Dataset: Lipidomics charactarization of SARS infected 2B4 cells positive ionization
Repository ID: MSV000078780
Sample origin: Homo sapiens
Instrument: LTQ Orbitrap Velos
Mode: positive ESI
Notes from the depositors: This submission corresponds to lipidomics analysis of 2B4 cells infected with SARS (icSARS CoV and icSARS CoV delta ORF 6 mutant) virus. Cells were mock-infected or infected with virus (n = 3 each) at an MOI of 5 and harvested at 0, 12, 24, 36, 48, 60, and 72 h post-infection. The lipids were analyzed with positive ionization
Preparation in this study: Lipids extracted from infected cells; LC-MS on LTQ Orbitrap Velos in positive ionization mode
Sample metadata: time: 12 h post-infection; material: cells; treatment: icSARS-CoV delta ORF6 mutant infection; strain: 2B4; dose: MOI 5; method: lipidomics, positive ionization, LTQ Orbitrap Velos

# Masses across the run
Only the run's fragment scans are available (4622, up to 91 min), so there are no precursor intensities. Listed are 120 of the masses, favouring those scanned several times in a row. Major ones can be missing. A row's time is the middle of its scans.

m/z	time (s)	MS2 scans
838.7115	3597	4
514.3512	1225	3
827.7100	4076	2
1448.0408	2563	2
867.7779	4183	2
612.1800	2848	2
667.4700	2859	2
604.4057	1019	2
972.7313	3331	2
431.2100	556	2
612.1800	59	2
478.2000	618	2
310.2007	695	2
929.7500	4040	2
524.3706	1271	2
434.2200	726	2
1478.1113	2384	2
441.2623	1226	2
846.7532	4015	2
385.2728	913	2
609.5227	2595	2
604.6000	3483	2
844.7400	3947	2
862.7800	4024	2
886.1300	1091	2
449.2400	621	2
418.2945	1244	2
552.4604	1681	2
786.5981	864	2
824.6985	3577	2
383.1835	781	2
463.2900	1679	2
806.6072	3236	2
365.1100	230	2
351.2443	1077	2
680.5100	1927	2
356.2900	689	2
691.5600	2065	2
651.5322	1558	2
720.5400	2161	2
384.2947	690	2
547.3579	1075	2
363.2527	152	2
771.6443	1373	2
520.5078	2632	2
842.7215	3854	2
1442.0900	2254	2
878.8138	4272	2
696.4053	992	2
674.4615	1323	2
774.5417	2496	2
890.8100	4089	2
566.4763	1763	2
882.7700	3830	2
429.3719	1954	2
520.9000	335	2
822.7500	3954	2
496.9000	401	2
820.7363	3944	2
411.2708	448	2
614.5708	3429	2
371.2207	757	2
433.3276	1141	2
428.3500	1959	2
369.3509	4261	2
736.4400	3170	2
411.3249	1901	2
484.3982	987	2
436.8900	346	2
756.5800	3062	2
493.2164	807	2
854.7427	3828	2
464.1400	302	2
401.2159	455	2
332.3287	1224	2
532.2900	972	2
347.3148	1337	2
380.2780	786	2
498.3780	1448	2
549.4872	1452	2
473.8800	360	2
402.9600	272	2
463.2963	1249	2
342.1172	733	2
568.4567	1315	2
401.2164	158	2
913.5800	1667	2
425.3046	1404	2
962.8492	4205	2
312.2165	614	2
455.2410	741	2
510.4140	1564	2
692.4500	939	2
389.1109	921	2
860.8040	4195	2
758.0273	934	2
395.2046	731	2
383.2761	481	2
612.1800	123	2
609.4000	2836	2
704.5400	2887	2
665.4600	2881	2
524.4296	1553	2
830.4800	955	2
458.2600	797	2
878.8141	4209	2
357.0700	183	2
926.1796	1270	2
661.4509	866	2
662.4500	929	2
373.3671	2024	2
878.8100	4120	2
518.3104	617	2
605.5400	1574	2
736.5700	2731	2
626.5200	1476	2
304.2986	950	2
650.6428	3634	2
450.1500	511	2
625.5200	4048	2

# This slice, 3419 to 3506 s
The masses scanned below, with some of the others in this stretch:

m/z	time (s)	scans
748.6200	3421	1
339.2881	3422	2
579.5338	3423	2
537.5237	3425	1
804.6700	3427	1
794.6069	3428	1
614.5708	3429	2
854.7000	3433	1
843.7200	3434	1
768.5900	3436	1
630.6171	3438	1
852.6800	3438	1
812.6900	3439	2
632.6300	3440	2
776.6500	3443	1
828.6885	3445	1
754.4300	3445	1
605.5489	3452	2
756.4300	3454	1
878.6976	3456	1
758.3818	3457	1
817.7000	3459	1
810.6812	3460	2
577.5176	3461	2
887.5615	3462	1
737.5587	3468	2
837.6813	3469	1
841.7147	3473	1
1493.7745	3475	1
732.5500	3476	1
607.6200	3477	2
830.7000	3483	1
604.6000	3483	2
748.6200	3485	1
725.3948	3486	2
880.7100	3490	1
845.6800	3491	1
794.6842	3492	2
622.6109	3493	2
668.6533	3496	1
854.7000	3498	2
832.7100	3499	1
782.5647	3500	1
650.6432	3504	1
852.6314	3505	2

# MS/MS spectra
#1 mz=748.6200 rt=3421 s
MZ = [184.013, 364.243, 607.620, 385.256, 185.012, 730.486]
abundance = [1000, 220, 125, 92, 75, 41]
Ion formula probably C42H87NO7P+. (p = 0.68)

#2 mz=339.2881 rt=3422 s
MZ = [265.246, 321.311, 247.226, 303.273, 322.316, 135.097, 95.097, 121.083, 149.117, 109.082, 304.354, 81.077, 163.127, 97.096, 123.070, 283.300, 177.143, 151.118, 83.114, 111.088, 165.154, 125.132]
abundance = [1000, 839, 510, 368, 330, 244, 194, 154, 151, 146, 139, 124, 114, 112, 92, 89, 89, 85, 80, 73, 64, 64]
Composition C21H39O3+; not identified further. A better scan would help confirm this. Much of the strong signal is not assigned to this ion.

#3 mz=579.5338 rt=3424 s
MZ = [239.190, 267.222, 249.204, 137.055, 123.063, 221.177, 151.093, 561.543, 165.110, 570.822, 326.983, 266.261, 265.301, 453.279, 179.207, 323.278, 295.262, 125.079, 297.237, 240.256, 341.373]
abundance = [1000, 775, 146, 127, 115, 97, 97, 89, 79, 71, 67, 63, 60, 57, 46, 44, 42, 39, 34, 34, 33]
Composition C37H71O4+; not identified further. A better scan would help confirm this.

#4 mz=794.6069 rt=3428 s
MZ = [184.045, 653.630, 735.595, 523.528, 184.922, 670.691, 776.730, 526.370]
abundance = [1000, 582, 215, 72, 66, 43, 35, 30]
Ion formula probably C46H85NO7P+. A better scan would help confirm this.

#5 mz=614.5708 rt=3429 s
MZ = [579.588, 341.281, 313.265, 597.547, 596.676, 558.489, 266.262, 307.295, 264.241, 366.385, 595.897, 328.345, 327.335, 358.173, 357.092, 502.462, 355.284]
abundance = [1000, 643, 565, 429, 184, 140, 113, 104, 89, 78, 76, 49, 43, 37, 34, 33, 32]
Ion formula probably C37H76NO5+.

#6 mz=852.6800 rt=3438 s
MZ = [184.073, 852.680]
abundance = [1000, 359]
Likely the lipid PC O-42:4 (C50H94NO7P, [M+H]+). (p = 0.72).
Peak assignments:
  852.680 precursor
  184.073 C5H15NO4P+

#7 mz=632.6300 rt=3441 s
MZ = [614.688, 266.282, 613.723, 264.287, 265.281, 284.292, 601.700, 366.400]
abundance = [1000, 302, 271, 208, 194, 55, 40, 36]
Composition C42H82NO2+; not identified further. A better scan would help confirm this. Much of the strong signal is not assigned to this ion.

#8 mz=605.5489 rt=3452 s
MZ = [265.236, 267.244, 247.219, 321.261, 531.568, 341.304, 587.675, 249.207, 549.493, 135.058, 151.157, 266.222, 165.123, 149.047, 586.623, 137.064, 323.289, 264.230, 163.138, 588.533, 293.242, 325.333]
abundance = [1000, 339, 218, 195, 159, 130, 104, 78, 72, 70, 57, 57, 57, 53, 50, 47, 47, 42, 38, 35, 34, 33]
Composition C39H73O4+; not identified further. A better scan would help confirm this. Much of the strong signal is not assigned to this ion.

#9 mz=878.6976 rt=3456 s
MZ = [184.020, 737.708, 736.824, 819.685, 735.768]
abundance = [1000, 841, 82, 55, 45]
Ion formula probably C52H97NO7P+. A better scan would help confirm this.

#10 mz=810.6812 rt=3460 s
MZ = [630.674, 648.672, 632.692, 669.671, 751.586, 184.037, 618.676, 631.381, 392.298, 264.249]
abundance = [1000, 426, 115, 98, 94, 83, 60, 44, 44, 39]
Composition C48H92NO8+; not identified further. A better scan would help confirm this.

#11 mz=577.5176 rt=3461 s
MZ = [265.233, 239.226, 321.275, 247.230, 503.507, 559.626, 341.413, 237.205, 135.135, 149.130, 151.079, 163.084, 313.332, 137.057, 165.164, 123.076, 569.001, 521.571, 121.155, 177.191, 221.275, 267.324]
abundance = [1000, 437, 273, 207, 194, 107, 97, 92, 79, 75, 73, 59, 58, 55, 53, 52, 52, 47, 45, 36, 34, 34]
Composition C37H69O4+; not identified further. A better scan would help confirm this. Much of the strong signal is not assigned to this ion.

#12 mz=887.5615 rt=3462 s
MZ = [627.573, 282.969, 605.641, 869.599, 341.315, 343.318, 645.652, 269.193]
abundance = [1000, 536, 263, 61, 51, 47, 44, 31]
Likely the lipid PI 38:4 (C47H83O13P, [M+H]+). A better scan would help confirm this. (p = 0.74).
Peak assignments:
  627.573 C42H75O3+

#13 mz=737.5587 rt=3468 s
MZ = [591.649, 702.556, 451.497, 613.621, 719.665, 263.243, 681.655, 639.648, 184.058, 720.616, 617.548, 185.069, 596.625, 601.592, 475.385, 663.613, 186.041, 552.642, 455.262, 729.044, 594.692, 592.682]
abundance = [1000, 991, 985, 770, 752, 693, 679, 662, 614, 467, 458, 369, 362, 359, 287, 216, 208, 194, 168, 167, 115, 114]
Ion formula probably C42H78N2O6P+. A better scan would help confirm this. Much of the strong signal is not assigned to this ion.

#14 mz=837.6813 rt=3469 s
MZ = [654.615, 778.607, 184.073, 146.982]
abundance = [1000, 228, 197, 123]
Likely the lipid SM 42:1;O2 (C47H95N2O6P, [M+Na]+). (p = 0.81).
Peak assignments:
  778.607 C44H86NNaO6P+ (loss of C3H9N)
  146.982 C2H5NaO4P+

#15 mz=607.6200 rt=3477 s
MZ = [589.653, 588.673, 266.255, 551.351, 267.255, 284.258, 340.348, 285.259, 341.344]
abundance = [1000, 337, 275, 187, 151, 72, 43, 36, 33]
Ion formula probably C40H80NO2+. What was isolated is the M+1 isotope of that ion.

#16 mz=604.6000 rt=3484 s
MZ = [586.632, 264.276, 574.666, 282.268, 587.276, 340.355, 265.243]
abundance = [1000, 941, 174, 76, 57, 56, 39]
Composition C40H78NO2+; not identified further. A better scan would help confirm this. Much of the strong signal is not assigned to this ion.

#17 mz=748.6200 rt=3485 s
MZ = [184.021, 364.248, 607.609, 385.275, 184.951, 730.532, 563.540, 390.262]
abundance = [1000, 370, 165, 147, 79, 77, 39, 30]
Ion formula probably C42H87NO7P+. A better scan would help confirm this. Much of the strong signal is not assigned to this ion.

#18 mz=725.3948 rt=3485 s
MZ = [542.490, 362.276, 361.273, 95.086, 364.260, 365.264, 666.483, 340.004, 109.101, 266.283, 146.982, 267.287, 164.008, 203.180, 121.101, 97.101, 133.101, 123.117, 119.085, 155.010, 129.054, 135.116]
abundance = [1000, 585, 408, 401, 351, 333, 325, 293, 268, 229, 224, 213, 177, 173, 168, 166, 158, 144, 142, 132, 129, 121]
By mass alone: 135.116 C10H15+, 133.101 C10H13+, 123.117 C9H15+, 121.101 C9H13+, 119.085 C9H11+, 109.101 C8H13+, 97.101 C7H13+, 95.086 C7H11+.

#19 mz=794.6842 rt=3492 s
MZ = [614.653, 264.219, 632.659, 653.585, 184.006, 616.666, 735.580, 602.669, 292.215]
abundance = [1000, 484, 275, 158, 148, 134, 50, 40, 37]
Composition C48H92NO7+; not identified further. A better scan would help confirm this.

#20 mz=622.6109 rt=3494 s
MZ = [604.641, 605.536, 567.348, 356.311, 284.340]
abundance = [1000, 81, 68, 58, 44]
Composition C40H80NO3+; not identified further. A better scan would help confirm this. Much of the strong signal is not assigned to this ion.

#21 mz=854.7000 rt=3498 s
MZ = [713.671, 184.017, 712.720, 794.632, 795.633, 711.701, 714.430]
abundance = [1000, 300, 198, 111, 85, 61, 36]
Ion formula probably C50H97NO7P+. A better scan would help confirm this. (p = 0.84).
Peak assignments:
  711.701 C49H91O2+

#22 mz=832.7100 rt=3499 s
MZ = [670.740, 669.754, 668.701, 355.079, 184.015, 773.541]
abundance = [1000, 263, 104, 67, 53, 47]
Ion formula probably C48H96NO9+. What was isolated is the M+2 isotope of that ion.

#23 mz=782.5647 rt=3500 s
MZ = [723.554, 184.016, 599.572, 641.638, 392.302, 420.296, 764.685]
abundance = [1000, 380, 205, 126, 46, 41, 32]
Ion formula probably C42H82NNaO8P+. A better scan would help confirm this. (p = 0.53).
Peak assignments:
  599.572 C39H76NaO2+

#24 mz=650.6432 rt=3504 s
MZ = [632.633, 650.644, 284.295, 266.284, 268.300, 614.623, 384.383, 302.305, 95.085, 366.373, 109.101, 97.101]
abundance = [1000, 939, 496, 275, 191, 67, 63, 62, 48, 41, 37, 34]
Tentatively the lipid Cer 42:1;O2 (C42H83NO3, [M+H]+). (p = 0.51).
Peak assignments:
  650.644 precursor
  632.633 C42H82NO2+ (loss of H2O)
  614.623 C42H80NO+ (loss of 2 H2O)
  384.383 C24H50NO2+
  366.373 C24H48NO+
  302.305 C18H40NO2+
  284.295 C18H38NO+
  268.300 C18H38N+
  266.284 C18H36N+
  95.085 C7H11+

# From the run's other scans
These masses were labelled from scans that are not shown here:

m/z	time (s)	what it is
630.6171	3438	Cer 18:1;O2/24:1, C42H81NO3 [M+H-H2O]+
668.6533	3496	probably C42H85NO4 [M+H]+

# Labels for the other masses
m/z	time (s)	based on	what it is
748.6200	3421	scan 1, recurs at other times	tentatively C42H87NO7P+ (perhaps background, or a peak's tail)
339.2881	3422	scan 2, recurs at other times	probably C21H39O3+ (the spectrum may be mixed) (perhaps background, or a peak's tail)
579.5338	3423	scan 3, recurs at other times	probably C37H71O4+ (perhaps background, or a peak's tail)
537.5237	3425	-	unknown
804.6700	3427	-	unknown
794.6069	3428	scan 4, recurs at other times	tentatively C46H85NO7P+ (perhaps background, or a peak's tail)
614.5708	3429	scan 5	tentatively C37H76NO5+
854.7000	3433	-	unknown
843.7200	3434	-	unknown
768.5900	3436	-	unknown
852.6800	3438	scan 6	likely PC O-42:4, C50H94NO7P [M+H]+
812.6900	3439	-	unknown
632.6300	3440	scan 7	probably C42H82NO2+ (the spectrum may be mixed)
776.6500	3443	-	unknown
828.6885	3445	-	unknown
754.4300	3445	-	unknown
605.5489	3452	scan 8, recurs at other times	probably C39H73O4+ (the spectrum may be mixed) (perhaps background, or a peak's tail)
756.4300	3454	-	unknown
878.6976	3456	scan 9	tentatively C52H97NO7P+
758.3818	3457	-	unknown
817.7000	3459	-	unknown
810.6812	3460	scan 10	probably C48H92NO8+
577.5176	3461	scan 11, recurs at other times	probably C37H69O4+ (the spectrum may be mixed) (perhaps background, or a peak's tail)
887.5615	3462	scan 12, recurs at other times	likely PI 38:4, C47H83O13P [M+H]+ (perhaps background, or a peak's tail)
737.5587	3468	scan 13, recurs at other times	tentatively C42H78N2O6P+ (the spectrum may be mixed) (perhaps background, or a peak's tail)
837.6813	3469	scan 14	likely SM 42:1;O2, C47H95N2O6P [M+Na]+
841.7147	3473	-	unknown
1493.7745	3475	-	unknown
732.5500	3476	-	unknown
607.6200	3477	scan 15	perhaps an isotope peak of C40H80NO2+
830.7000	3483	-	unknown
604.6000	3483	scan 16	probably C40H78NO2+ (the spectrum may be mixed)
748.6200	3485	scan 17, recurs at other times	tentatively C42H87NO7P+ (the spectrum may be mixed) (perhaps background, or a peak's tail)
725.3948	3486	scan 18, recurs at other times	unknown (perhaps background, or a peak's tail)
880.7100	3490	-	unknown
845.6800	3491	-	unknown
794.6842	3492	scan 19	probably C48H92NO7+
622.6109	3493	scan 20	probably C40H80NO3+ (the spectrum may be mixed)
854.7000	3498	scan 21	tentatively C50H97NO7P+
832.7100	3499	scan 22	perhaps an isotope peak of C48H96NO9+
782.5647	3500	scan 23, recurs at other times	tentatively C42H82NNaO8P+ (perhaps background, or a peak's tail)
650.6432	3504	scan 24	tentatively Cer 42:1;O2, C42H83NO3 [M+H]+
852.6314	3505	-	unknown